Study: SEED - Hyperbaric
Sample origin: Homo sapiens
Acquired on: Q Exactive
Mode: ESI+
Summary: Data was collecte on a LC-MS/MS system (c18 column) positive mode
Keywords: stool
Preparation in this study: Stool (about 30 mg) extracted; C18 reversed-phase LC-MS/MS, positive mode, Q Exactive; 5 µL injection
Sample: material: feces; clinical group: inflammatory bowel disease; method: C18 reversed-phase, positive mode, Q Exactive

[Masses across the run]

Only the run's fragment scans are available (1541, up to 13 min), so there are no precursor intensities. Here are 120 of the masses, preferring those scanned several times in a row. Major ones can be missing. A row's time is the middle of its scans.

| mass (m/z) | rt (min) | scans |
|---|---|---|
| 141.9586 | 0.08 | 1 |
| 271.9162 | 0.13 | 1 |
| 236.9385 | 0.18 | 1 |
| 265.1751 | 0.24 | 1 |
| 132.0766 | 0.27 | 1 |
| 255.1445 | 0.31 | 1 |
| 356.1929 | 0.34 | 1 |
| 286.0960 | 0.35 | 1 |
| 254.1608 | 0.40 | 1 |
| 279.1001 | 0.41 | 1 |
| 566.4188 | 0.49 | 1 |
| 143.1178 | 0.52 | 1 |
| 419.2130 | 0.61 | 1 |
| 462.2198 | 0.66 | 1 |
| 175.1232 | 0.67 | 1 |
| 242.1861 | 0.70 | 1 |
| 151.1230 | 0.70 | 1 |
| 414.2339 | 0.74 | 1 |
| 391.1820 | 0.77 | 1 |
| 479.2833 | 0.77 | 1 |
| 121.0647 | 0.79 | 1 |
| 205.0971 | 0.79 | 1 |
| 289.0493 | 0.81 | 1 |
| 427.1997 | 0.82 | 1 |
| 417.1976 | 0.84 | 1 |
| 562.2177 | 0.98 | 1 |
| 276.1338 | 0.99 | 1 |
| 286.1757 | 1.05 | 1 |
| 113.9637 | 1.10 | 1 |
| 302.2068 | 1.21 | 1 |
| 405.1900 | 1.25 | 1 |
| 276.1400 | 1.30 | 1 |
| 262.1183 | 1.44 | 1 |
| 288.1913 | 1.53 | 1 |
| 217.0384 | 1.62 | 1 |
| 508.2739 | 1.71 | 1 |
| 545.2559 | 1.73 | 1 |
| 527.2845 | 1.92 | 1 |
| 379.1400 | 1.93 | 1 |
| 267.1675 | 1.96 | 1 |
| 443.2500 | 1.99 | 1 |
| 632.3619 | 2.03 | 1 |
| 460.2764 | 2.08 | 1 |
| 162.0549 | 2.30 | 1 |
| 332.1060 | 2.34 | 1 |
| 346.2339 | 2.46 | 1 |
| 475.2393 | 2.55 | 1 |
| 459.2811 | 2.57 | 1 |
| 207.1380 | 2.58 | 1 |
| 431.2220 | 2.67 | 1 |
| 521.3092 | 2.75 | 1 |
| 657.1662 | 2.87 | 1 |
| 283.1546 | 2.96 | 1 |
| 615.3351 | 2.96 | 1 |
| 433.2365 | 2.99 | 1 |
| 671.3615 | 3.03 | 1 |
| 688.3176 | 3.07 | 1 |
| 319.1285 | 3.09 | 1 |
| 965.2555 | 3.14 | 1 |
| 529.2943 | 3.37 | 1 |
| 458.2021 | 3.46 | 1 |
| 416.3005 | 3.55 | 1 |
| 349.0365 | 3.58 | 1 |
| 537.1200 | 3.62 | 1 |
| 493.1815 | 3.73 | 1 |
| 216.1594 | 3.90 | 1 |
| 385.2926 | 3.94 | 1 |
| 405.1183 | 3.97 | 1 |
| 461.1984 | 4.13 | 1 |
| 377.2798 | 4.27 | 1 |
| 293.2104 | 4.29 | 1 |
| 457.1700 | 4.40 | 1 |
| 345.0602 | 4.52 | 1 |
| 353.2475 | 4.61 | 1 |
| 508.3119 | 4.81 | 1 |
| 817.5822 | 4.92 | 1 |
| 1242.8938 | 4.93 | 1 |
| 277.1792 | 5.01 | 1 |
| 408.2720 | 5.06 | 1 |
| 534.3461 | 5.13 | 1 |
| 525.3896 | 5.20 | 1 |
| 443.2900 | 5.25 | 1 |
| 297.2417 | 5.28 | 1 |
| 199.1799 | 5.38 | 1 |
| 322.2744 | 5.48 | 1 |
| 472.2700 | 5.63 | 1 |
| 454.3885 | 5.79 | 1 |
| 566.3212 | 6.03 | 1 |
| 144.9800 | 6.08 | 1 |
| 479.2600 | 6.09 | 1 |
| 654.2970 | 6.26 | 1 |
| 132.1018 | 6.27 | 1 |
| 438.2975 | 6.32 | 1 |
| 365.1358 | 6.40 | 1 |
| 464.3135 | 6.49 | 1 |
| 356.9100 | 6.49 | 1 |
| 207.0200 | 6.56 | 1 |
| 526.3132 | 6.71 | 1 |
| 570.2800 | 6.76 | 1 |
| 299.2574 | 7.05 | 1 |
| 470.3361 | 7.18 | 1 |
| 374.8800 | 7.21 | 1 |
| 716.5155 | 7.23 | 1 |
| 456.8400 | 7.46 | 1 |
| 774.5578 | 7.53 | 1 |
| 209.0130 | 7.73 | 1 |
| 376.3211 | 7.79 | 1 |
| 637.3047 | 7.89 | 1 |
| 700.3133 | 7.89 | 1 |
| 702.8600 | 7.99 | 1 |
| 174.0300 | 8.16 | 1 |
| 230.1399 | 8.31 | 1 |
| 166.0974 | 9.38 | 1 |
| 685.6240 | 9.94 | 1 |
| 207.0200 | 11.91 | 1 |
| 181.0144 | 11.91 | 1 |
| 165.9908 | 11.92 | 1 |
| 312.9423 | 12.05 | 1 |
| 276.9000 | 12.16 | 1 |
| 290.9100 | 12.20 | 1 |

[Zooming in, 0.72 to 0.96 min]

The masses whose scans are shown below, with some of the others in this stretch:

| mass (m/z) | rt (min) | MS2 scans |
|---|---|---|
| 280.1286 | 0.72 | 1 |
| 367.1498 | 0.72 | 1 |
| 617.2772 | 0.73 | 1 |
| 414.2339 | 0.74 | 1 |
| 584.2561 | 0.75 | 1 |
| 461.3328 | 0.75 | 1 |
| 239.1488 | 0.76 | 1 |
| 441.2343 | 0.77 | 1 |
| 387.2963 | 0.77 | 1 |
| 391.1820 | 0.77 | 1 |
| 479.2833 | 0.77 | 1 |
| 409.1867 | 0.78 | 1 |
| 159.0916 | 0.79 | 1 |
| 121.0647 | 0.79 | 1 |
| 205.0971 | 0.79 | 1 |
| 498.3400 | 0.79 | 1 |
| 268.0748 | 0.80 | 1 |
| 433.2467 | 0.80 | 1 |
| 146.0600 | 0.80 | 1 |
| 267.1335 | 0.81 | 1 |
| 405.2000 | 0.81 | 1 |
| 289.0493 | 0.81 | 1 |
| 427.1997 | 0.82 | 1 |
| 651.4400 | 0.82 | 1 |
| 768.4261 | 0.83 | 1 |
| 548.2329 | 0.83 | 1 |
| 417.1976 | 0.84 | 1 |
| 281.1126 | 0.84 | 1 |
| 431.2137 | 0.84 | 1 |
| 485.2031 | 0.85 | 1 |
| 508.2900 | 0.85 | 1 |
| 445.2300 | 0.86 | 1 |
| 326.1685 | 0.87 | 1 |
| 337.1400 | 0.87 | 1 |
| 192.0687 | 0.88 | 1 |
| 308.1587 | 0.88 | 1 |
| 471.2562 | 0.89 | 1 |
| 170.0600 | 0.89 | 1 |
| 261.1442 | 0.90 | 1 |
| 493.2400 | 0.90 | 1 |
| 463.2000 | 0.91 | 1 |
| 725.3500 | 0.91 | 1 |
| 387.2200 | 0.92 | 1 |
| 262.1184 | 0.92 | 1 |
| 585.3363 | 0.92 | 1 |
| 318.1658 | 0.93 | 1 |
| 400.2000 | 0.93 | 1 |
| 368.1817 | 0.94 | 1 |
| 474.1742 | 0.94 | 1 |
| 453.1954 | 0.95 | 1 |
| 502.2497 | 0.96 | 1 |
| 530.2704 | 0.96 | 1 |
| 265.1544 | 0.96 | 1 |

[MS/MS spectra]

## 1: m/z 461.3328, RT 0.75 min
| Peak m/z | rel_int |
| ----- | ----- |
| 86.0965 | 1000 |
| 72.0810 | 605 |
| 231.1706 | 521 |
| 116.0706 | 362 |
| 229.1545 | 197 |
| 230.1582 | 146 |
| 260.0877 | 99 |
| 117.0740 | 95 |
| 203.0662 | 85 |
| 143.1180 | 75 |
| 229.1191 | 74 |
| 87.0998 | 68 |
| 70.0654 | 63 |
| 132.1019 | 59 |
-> Composition C22H45N4O6+; not identified further. Confidence 0.98.
Fragment ions: 231.1706 C11H23N2O3+ | 229.1545 C11H21N2O3+ | 229.1191 C10H17N2O4+ | 203.0662 C7H11N2O5+ | 143.1180 C7H15N2O+ | 132.1019 C6H14NO2+ | 116.0706 C5H10NO2+ | 86.0965 C5H12N+ | 72.0810 C4H10N+ | 70.0654 C4H8N+

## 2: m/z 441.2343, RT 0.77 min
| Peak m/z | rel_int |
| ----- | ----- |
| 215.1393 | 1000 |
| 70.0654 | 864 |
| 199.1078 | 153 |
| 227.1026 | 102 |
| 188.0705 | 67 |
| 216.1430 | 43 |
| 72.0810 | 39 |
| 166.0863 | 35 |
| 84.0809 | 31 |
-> Likely formula C20H32N4O7 ([M+H]+, ion C20H33N4O7+). Confidence 0.99.
Fragment ions: 227.1026 C10H15N2O4+ | 215.1393 C10H19N2O3+ | 199.1078 C9H15N2O3+ | 188.0705 C11H10NO2+ | 70.0654 C4H8N+
Ranked candidates for C20H32N4O7 [M+H]+: CC(C)C(NC(=O)C1CCCN1C(=O)C(CCC(=O)O)NC(=O)C1CCCN1)C(=O)O (in silico): 0.17 | CC(C)C(NC(=O)C1CCCN1C(=O)C1CCCN1C(=O)C(N)CCC(=O)O)C(=O)O (in silico): 0.05 | not listed: 0.78

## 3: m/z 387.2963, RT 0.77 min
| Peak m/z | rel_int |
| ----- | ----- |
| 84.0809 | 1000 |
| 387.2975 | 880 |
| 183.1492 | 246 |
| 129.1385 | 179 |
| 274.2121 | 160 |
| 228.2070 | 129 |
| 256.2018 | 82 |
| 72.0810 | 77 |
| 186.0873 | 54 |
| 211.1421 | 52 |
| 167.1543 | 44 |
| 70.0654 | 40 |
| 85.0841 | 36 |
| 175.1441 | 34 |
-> Likely formula C19H38N4O4 ([M+H]+, ion C19H39N4O4+). Confidence 0.97.
Fragment ions: 387.2975 precursor | 274.2121 C13H28N3O3+ | 256.2018 C13H26N3O2+ | 228.2070 C12H26N3O+ | 186.0873 C7H12N3O3+ | 183.1492 C10H19N2O+ | 167.1543 C10H19N2+ | 129.1385 C7H17N2+ | 84.0809 C5H10N+ | 72.0810 C4H10N+

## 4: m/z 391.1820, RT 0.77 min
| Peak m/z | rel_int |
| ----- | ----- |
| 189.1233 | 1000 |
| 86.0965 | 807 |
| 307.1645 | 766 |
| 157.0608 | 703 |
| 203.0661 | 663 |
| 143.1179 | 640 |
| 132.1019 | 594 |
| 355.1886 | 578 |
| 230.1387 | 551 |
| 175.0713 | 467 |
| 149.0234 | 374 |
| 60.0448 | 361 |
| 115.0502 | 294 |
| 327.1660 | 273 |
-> Likely formula C15H26N4O8 ([M+H]+, ion C15H27N4O8+). Confidence 0.96. Likely class: Polypeptides.
Fragment ions: 327.1660 C14H23N4O5+ | 230.1387 C11H20NO4+ | 203.0661 C7H11N2O5+ | 189.1233 C8H17N2O3+ | 175.0713 C6H11N2O4+ | 157.0608 C6H9N2O3+ | 149.0234 C8H5O3+ | 143.1179 C7H15N2O+ | 132.1019 C6H14NO2+ | 115.0502 C4H7N2O2+ | 86.0965 C5H12N+ | 60.0448 C2H6NO+
Ranked candidates for C15H26N4O8 [M+H]+: CC(C)CC(NC(=O)CNC(=O)C(CC(=O)O)NC(=O)C(N)CO)C(=O)O (in silico): 0.12 | CCC(C)C(NC(=O)CNC(=O)C(CC(=O)O)NC(=O)C(N)CO)C(=O)O (in silico): 0.05 | not listed: 0.83

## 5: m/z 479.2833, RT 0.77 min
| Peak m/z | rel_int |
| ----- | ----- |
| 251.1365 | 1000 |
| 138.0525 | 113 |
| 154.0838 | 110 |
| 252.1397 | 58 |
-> Composition C22H40N4NaO6+; not identified further. Confidence 0.97.
Fragment ions: 251.1365 C11H20N2NaO3+ | 154.0838 C6H13NNaO2+ | 138.0525 C5H9NNaO2+

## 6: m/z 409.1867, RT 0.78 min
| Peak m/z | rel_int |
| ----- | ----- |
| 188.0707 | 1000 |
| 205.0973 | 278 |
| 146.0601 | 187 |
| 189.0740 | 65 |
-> Composition C22H25N4O4+; not identified further. Confidence 0.99.
Fragment ions: 205.0973 C11H13N2O2+ | 188.0707 C11H10NO2+ | 146.0601 C9H8NO+

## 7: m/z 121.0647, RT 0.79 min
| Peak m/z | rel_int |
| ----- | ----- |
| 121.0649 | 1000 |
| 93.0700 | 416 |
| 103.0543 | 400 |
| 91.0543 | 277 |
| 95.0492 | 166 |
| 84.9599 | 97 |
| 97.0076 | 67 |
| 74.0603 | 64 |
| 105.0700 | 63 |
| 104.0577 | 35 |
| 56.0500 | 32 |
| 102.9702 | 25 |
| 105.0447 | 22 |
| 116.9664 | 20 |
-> Composition C8H9O+; not identified further. Confidence 1.00.
Fragment ions: 121.0649 precursor | 103.0543 C8H7+ | 95.0492 C6H7O+ | 93.0700 C7H9+ | 91.0543 C7H7+

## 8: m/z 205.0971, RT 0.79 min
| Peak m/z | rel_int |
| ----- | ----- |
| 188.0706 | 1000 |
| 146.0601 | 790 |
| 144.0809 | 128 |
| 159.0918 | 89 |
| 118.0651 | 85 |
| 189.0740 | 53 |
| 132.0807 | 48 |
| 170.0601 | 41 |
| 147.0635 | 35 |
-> [M+H]+, C11H12N2O2, c1ccc2c(CC(N)C(=O)O)c[nH]c2c1, Tryptophan [level 2] Ambiguous: O=C(O)CNCc1c[nH]c2ccccc12 fits too.
Fragment ions: 188.0706 C11H10NO2+ | 170.0601 C11H8NO+ | 159.0918 C10H11N2+ | 146.0601 C9H8NO+ | 144.0809 C10H10N+ | 132.0807 C9H10N+ | 118.0651 C8H8N+

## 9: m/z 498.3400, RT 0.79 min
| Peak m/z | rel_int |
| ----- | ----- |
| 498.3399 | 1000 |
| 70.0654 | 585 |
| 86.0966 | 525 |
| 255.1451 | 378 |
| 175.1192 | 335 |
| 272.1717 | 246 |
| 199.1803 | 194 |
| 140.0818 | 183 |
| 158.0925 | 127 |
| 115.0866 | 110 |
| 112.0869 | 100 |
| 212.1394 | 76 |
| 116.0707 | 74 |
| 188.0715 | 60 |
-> Composition C23H44N7O5+; not identified further. Confidence 1.00.
Fragment ions: 498.3399 precursor | 272.1717 C11H22N5O3+ | 255.1451 C11H19N4O3+ | 212.1394 C10H18N3O2+ | 199.1803 C11H23N2O+ | 188.0715 C11H10NO2+ | 175.1192 C6H15N4O2+ | 158.0925 C6H12N3O2+ | 140.0818 C6H10N3O+ | 116.0707 C5H10NO2+ | 115.0866 C5H11N2O+ | 112.0869 C5H10N3+ | 86.0966 C5H12N+ | 70.0654 C4H8N+

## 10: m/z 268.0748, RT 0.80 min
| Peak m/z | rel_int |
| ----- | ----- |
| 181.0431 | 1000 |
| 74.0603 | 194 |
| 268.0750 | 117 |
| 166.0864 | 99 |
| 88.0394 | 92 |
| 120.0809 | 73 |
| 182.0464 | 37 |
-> [M+H]+ of C11H13N3O3S; best candidate, uncertain: COc1ccc2nc(SCC(N)C(=O)O)[nH]c2c1. Confidence 0.68.
Fragment ions: 268.0750 precursor | 181.0431 C8H9N2OS+ | 166.0864 C9H12NO2+ | 120.0809 C8H10N+ | 88.0394 C3H6NO2+ | 74.0603 C3H8NO+
Ranked candidates for C11H13N3O3S [M+H]+: COc1ccc2nc(SCC(N)C(=O)O)[nH]c2c1: 0.68 | not listed: 0.32

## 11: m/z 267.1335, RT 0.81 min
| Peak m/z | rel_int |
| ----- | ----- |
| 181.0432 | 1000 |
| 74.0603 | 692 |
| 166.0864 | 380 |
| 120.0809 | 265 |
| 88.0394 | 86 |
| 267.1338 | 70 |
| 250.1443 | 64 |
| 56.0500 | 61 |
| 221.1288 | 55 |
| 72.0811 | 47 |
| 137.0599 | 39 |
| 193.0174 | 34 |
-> Composition C13H19N2O4+; not identified further. This scan alone may not settle the call. Confidence 0.95.
Fragment ions: 267.1338 precursor | 221.1288 C12H17N2O2+ | 166.0864 C9H12NO2+ | 120.0809 C8H10N+ | 88.0394 C3H6NO2+ | 74.0603 C3H8NO+ | 72.0811 C4H10N+ | 56.0500 C3H6N+

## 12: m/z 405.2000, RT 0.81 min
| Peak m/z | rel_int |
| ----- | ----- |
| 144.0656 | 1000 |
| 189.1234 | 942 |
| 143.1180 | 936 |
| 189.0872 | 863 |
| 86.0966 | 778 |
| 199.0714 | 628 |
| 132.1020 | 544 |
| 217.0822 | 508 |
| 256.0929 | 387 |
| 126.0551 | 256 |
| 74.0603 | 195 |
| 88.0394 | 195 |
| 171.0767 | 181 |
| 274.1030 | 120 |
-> Likely formula C16H28N4O8 ([M+H]+, ion C16H29N4O8+). Confidence 1.00.
Fragment ions: 274.1030 C10H16N3O6+ | 256.0929 C10H14N3O5+ | 217.0822 C8H13N2O5+ | 199.0714 C8H11N2O4+ | 189.1234 C8H17N2O3+ | 189.0872 C7H13N2O4+ | 171.0767 C7H11N2O3+ | 144.0656 C6H10NO3+ | 143.1180 C7H15N2O+ | 132.1020 C6H14NO2+ | 126.0551 C6H8NO2+ | 88.0394 C3H6NO2+ | 86.0966 C5H12N+ | 74.0603 C3H8NO+

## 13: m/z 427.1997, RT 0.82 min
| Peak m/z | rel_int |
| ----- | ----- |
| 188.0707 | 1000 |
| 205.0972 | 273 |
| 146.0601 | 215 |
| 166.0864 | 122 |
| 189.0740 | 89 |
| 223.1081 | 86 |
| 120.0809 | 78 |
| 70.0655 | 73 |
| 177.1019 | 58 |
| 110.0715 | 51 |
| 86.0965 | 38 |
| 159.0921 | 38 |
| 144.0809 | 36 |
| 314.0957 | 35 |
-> Low-mass fragments fit 120.0809 C8H10N+, 110.0715 C5H8N3+, 70.0655 C4H8N+.

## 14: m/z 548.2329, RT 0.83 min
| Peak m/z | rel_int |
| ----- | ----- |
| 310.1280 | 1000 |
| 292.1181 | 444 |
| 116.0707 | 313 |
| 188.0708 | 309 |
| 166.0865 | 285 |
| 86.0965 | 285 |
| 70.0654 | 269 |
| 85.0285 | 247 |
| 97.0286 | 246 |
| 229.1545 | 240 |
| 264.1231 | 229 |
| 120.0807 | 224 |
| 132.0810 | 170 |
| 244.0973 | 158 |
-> Best ion formula, uncertain: C24H38NO13+. Confidence 0.62.
Fragment ions: 310.1280 C15H20NO6+ | 292.1181 C15H18NO5+ | 264.1231 C14H18NO4+ | 244.0973 C14H14NO3+ | 188.0708 C11H10NO2+ | 166.0865 C9H12NO2+ | 132.0810 C9H10N+ | 120.0807 C8H10N+ | 116.0707 C5H10NO2+ | 97.0286 C5H5O2+ | 86.0965 C5H12N+ | 85.0285 C4H5O2+ | 70.0654 C4H8N+

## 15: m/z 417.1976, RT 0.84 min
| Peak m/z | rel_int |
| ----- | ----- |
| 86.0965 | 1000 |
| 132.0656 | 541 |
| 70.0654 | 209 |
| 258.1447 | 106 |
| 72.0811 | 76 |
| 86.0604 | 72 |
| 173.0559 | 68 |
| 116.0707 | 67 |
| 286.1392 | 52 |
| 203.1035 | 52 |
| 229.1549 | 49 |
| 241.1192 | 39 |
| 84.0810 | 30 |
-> Likely formula C17H28N4O8 ([M+H]+, ion C17H29N4O8+). Confidence 0.97.
Fragment ions: 286.1392 C12H20N3O5+ | 258.1447 C11H20N3O4+ | 229.1549 C11H21N2O3+ | 203.1035 C8H15N2O4+ | 173.0559 C6H9N2O4+ | 132.0656 C5H10NO3+ | 116.0707 C5H10NO2+ | 86.0965 C5H12N+ | 86.0604 C4H8NO+ | 72.0811 C4H10N+ | 70.0654 C4H8N+
Ranked candidates for C17H28N4O8 [M+H]+: CCC(C)C(NC(=O)C(CC(=O)O)NC(=O)CN)C(=O)N1CC(O)CC1C(=O)O (in silico): 0.15 | CC(C)CC(NC(=O)C(CC(=O)O)NC(=O)CN)C(=O)N1CC(O)CC1C(=O)O (in silico): 0.04 | not listed: 0.81

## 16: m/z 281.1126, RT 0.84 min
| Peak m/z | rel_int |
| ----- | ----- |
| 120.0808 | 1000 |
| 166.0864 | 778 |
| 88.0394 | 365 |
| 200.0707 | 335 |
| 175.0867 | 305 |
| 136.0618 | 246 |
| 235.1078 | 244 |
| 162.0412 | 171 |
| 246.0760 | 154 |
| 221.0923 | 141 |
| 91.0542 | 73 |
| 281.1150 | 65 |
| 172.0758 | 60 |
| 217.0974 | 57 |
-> Putatively Asp-Phe (C13H16N2O5, [M+H]+): NC(CC(=O)O)C(=O)NC(Cc1ccccc1)C(=O)O.
Fragment ions: 281.1150 precursor | 246.0760 C13H12NO4+ | 235.1078 C12H15N2O3+ | 221.0923 C11H13N2O3+ | 217.0974 C12H13N2O2+ | 200.0707 C12H10NO2+ | 175.0867 C10H11N2O+ | 172.0758 C11H10NO+ | 166.0864 C9H12NO2+ | 120.0808 C8H10N+ phenylalanine immonium | 91.0542 C7H7+ benzyl/tropylium | 88.0394 C3H6NO2+

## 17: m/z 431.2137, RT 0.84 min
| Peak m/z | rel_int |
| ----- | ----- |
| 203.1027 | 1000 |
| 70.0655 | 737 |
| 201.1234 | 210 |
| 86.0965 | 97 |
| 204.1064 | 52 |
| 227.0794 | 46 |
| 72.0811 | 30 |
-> Likely formula C18H30N4O8 ([M+H]+, ion C18H31N4O8+). Confidence 1.00.
Fragment ions: 203.1027 C8H15N2O4+ | 201.1234 C9H17N2O3+ | 86.0965 C5H12N+ | 70.0655 C4H8N+
Ranked candidates for C18H30N4O8 [M+H]+: CCC(C)C(NC(=O)C(N)CC(=O)O)C(=O)N1CCCC1C(=O)NC(CO)C(=O)O (in silico): 0.11 | CC(C)CC(NC(=O)C(N)CC(=O)O)C(=O)N1CCCC1C(=O)NC(CO)C(=O)O (in silico): 0.06 | not listed: 0.83

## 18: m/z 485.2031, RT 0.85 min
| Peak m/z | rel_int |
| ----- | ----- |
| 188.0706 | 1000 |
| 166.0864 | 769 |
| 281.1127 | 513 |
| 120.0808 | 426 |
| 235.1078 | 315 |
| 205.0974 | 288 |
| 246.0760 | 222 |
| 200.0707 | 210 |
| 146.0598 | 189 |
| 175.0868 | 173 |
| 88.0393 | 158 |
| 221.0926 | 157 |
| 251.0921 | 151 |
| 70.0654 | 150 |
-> Likely formula C24H28N4O7 ([M+H]+, ion C24H29N4O7+). Confidence 0.78.
Fragment ions: 281.1127 C13H17N2O5+ | 246.0760 C13H12NO4+ | 235.1078 C12H15N2O3+ | 221.0926 C11H13N2O3+ | 205.0974 C11H13N2O2+ | 200.0707 C12H10NO2+ | 188.0706 C11H10NO2+ | 175.0868 C10H11N2O+ | 166.0864 C9H12NO2+ | 146.0598 C9H8NO+ | 120.0808 C8H10N+ | 88.0393 C3H6NO2+ | 70.0654 C4H8N+
Ranked candidates: NC(Cc1ccccc1)C(=O)NCC(=O)NC(CC(=O)O)C(=O)NC(Cc1ccccc1)C(=O)O as [M+H]+ (in silico): 0.06 | O=C(O)CC(NC(Cc1c[nH]c2ccccc12)C(=O)O)C(=O)NC(Cc1ccccc1)C(=O)O as [M+NH4]+ (in silico): 0.05 | not listed: 0.89

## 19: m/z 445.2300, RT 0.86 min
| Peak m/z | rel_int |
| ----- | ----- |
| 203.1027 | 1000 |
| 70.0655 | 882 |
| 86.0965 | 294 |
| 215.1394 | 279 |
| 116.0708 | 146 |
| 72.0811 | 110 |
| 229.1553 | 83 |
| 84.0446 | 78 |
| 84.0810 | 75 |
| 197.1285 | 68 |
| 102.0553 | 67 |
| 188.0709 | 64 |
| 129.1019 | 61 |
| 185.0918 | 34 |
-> Likely formula C19H32N4O8 ([M+H]+, ion C19H33N4O8+). Confidence 0.76.
Fragment ions: 229.1553 C11H21N2O3+ | 215.1394 C10H19N2O3+ | 203.1027 C8H15N2O4+ | 197.1285 C10H17N2O2+ | 188.0709 C11H10NO2+ | 129.1019 C6H13N2O+ | 116.0708 C5H10NO2+ | 102.0553 C4H8NO2+ | 86.0965 C5H12N+ | 84.0810 C5H10N+ | 84.0446 C4H6NO+ | 72.0811 C4H10N+ | 70.0655 C4H8N+

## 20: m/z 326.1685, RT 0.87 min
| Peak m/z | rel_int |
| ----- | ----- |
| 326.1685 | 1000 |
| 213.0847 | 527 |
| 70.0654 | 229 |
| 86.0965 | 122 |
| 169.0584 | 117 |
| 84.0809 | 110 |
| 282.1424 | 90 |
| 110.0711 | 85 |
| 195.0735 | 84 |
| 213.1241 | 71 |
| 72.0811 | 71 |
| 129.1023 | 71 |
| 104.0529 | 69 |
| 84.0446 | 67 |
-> Likely formula C13H25N3O5 ([M+Na]+, ion C13H25N3NaO5+). Confidence 0.93.
Fragment ions: 326.1685 precursor | 282.1424 C11H21N3NaO4+ | 213.1241 C10H17N2O3+ | 213.0847 C7H14N2NaO4+ | 195.0735 C7H12N2NaO3+ | 169.0584 C5H10N2NaO3+ | 129.1023 C6H13N2O+ | 110.0711 C5H8N3+ | 86.0965 C5H12N+ | 84.0809 C5H10N+ | 84.0446 C4H6NO+ | 72.0811 C4H10N+ | 70.0654 C4H8N+

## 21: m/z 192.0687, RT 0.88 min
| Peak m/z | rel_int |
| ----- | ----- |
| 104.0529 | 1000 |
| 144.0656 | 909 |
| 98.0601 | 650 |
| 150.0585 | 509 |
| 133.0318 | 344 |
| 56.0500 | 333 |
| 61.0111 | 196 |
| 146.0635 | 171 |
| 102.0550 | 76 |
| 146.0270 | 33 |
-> [M+H]+, C7H13NO3S, CSCCC(N=C(C)O)C(=O)O, N-acetyl-dl-methionine [level 2] Ambiguous: CCCC(=O)NC(CS)C(=O)O fits too.
Fragment ions: 150.0585 C5H12NO2S+ | 146.0635 C6H12NOS+ | 144.0656 C6H10NO3+ | 133.0318 C5H9O2S+ | 104.0529 C4H10NS+ | 102.0550 C4H8NO2+ | 98.0601 C5H8NO+ | 61.0111 C2H5S+ | 56.0500 C3H6N+

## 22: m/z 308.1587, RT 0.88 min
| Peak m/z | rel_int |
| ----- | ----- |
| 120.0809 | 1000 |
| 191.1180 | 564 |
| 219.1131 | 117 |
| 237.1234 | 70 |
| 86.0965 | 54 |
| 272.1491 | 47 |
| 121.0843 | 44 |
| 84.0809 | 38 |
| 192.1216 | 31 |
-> Likely formula C15H21N3O4 ([M+H]+, ion C15H22N3O4+). Confidence 0.99.
Fragment ions: 237.1234 C12H17N2O3+ | 219.1131 C12H15N2O2+ | 191.1180 C11H15N2O+ | 120.0809 C8H10N+ | 86.0965 C5H12N+
Ranked candidates for C15H21N3O4 [M+H]+: Phe-Ala-Ala, CC(NC(=O)C(C)NC(=O)C(N)Cc1ccccc1)C(=O)O: 0.45 | H-Ala-Phe-Ala-OH, CC(N)C(=O)NC(Cc1ccccc1)C(=O)NC(C)C(=O)O: 0.04 | not listed: 0.51

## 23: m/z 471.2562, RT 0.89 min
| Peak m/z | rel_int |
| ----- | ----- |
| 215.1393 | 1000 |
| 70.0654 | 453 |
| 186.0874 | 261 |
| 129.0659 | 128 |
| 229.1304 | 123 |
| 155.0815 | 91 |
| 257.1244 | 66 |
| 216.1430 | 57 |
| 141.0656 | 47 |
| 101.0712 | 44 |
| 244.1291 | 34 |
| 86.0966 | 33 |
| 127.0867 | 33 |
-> Composition C20H35N6O7+; not identified further. Confidence 0.96.
Fragment ions: 257.1244 C10H17N4O4+ | 229.1304 C9H17N4O3+ | 215.1393 C10H19N2O3+ | 186.0874 C7H12N3O3+ | 155.0815 C7H11N2O2+ | 141.0656 C6H9N2O2+ | 129.0659 C5H9N2O2+ | 101.0712 C4H9N2O+ | 70.0654 C4H8N+

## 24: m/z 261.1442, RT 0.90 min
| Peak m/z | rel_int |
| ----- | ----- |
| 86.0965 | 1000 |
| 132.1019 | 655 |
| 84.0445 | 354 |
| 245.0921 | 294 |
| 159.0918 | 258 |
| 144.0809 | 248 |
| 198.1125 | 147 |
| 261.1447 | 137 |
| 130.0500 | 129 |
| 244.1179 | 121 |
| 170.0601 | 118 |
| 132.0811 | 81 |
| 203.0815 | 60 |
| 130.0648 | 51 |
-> Tentatively gamma-Glutamylleucine, CC(C)CC(NC(=O)CCC(N)C(=O)O)C(=O)O or a related isomer (C11H20N2O5, [M+H]+). Confidence 0.52.
Fragment ions: 261.1447 precursor | 244.1179 C11H18NO5+ | 198.1125 C10H16NO3+ | 159.0918 C10H11N2+ | 144.0809 C10H10N+ | 132.1019 C6H14NO2+ | 132.0811 C9H10N+ | 130.0648 C9H8N+ | 130.0500 C5H8NO3+ | 86.0965 C5H12N+ | 84.0445 C4H6NO+

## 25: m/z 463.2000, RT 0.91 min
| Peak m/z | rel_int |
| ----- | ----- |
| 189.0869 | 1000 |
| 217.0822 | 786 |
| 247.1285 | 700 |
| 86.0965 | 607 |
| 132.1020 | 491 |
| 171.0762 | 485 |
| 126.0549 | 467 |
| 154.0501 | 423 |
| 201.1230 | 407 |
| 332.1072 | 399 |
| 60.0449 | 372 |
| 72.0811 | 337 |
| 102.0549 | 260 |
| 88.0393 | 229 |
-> Low-mass fragments fit 171.0762 C7H11N2O3+, 154.0501 C7H8NO3+, 132.1020 C6H14NO2+, 126.0549 C6H8NO2+, 102.0549 C4H8NO2+, 88.0393 C3H6NO2+, 86.0965 C5H12N+, 72.0811 C4H10N+, 60.0449 C2H6NO+. Possible markers: 86.0965 (leucine or isoleucine immonium). Ranked ion formulas (unconfirmed): C22H31N4O5S+ 0.18.

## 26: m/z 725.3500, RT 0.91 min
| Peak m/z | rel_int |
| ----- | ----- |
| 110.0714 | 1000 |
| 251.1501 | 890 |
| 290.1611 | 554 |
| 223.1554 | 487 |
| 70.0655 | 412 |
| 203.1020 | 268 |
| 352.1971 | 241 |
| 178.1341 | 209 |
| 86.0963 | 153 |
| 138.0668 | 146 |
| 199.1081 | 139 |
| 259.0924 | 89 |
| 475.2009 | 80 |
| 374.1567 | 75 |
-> Low-mass fragments fit 110.0714 C5H8N3+, 86.0963 C5H12N+, 70.0655 C4H8N+. Possible markers: 110.0714 (histidine immonium), 86.0963 (leucine or isoleucine immonium), 70.0655 (proline immonium).

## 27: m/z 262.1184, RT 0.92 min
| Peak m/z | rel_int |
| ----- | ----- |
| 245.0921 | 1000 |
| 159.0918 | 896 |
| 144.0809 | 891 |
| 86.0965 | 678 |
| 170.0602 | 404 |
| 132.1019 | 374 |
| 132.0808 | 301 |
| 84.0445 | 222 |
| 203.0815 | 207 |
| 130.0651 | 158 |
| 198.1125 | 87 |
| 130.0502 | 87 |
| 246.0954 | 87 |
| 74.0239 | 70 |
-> Formula C13H15N3O3, ion [M+H]+. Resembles Trp-gly (NC(Cc1c[nH]c2ccccc12)C(=O)NCC(=O)O) but not peak for peak; possibly an isomer.
Fragment ions: 245.0921 C13H13N2O3+ | 203.0815 C11H11N2O2+ | 170.0602 C11H8NO+ | 159.0918 C10H11N2+ | 144.0809 C10H10N+ | 132.0808 C9H10N+ | 130.0651 C9H8N+ | 74.0239 C2H4NO2+

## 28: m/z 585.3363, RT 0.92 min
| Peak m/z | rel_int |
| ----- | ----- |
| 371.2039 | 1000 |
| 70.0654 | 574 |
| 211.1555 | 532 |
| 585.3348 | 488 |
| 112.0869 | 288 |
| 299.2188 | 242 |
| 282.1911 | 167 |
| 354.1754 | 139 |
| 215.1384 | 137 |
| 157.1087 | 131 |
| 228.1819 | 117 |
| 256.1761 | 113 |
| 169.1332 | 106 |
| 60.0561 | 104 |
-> Likely formula C25H44N8O8 ([M+H]+, ion C25H45N8O8+). Confidence 0.93.
Fragment ions: 585.3348 precursor | 371.2039 C15H27N6O5+ | 299.2188 C13H27N6O2+ | 282.1911 C12H28NO6+ | 256.1761 C11H22N5O2+ | 228.1819 C10H22N5O+ | 215.1384 C10H19N2O3+ | 211.1555 C10H19N4O+ | 169.1332 C9H17N2O+ | 157.1087 C6H13N4O+ | 112.0869 C5H10N3+ | 70.0654 C4H8N+
Ranked candidates for C25H44N8O8 [M+H]+: CC(C)C(NC(=O)C1CCCN1C(=O)C(CC(=O)O)NC(=O)C(NC(=O)C(N)CCCNC(=N)N)C(C)C)C(=O)O (in silico): 0.16 | not listed: 0.84

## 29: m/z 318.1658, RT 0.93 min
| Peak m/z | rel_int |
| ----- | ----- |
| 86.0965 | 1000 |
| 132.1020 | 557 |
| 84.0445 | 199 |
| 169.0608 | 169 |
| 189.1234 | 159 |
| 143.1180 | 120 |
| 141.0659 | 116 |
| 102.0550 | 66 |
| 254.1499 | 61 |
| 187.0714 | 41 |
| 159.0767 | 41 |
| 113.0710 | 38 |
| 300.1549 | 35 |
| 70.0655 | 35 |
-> Likely formula C13H23N3O6 ([M+H]+, ion C13H24N3O6+). Confidence 1.00. Likely class: Carboxylic acids and derivatives.
Fragment ions: 254.1499 C12H20N3O3+ | 189.1234 C8H17N2O3+ | 187.0714 C7H11N2O4+ | 169.0608 C7H9N2O3+ | 159.0767 C6H11N2O3+ | 143.1180 C7H15N2O+ | 141.0659 C6H9N2O2+ | 132.1020 C6H14NO2+ | 102.0550 C4H8NO2+ | 86.0965 C5H12N+ | 84.0445 C4H6NO+
Ranked candidates for C13H23N3O6 [M+H]+: Glu-Gly-Leu, CC(C)CC(NC(=O)CNC(=O)C(N)CCC(=O)O)C(=O)O: 0.16 | Glu-Gly-Ile, CCC(C)C(NC(=O)CNC(=O)C(N)CCC(=O)O)C(=O)O: 0.08 | not listed: 0.76

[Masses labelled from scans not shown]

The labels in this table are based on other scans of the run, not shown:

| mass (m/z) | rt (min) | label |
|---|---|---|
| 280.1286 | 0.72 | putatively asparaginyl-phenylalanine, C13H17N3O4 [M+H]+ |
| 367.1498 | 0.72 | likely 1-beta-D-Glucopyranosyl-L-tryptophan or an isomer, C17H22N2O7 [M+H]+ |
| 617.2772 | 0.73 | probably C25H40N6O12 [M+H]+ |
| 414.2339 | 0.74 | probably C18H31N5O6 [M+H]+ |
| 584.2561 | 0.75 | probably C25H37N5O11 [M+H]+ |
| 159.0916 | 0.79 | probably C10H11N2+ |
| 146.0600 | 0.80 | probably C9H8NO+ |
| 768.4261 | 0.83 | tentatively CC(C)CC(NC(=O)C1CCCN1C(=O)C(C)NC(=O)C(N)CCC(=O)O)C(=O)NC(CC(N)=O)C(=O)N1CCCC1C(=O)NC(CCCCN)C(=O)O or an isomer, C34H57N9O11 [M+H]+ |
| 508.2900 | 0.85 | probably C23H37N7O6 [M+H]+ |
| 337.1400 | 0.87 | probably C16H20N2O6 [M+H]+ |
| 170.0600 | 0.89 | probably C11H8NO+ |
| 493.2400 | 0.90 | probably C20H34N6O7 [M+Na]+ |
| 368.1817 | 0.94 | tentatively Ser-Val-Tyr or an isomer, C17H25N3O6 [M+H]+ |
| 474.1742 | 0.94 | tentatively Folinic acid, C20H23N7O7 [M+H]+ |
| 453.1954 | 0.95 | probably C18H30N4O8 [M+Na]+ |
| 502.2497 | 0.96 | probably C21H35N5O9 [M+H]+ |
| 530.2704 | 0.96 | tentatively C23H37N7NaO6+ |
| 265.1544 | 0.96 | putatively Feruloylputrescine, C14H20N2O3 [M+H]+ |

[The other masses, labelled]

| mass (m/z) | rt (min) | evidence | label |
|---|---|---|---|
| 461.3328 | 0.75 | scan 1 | C22H45N4O6+ |
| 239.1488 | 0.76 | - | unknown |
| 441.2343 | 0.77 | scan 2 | probably C20H32N4O7 [M+H]+ |
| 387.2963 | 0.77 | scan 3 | probably C19H38N4O4 [M+H]+ |
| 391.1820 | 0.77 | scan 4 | probably C15H26N4O8 [M+H]+ |
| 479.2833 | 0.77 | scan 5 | C22H40N4NaO6+ |
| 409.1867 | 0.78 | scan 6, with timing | probably [2M+H]+ of the molecule that gives 205.0971 (putatively Tryptophan or an isomer) |
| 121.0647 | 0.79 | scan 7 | C8H9O+ |
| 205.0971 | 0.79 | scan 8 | putatively Tryptophan or an isomer, C11H12N2O2 [M+H]+ |
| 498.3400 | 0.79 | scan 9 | C23H44N7O5+ |
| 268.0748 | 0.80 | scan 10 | tentatively COc1ccc2nc(SCC(N)C(=O)O)[nH]c2c1, C11H13N3O3S [M+H]+ |
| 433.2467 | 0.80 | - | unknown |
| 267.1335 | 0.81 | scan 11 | probably C13H19N2O4+ |
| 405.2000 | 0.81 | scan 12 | probably C16H28N4O8 [M+H]+ |
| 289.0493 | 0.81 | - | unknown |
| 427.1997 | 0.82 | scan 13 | unknown |
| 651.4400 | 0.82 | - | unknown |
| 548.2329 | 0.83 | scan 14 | tentatively C24H38NO13+ |
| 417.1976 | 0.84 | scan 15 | probably C17H28N4O8 [M+H]+ |
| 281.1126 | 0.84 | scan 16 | putatively Asp-Phe, C13H16N2O5 [M+H]+ |
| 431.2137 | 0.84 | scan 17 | probably C18H30N4O8 [M+H]+ |
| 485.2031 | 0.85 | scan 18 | probably C24H28N4O7 [M+H]+ |
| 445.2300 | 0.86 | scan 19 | probably C19H32N4O8 [M+H]+ |
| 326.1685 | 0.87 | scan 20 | probably C13H25N3O5 [M+Na]+ |
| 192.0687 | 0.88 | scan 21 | putatively N-acetyl-dl-methionine or an isomer, C7H13NO3S [M+H]+ |
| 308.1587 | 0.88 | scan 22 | probably C15H21N3O4 [M+H]+ |
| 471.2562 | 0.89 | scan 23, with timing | probably [M+H]+ of the molecule that gives 493.2400 (C20H34N6O7) |
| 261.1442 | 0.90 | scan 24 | tentatively gamma-Glutamylleucine or an isomer, C11H20N2O5 [M+H]+ |
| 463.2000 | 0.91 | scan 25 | unknown |
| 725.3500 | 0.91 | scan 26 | unknown |
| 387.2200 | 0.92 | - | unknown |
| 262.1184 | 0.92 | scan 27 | tentatively Trp-gly or an isomer, C13H15N3O3 [M+H]+ |
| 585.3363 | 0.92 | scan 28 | probably C25H44N8O8 [M+H]+ |
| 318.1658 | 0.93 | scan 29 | probably C13H23N3O6 [M+H]+ |
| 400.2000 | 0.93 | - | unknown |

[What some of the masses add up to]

- At 0.79 min, 2 masses probably come from one molecule, putatively Tryptophan or an isomer (C11H12N2O2): 205.0971 [M+H]+ and 409.1867 [2M+H]+.
- At 0.90 min, 2 masses probably come from one molecule, C20H34N6O7: 493.2400 [M+Na]+ and 471.2562 [M+H]+.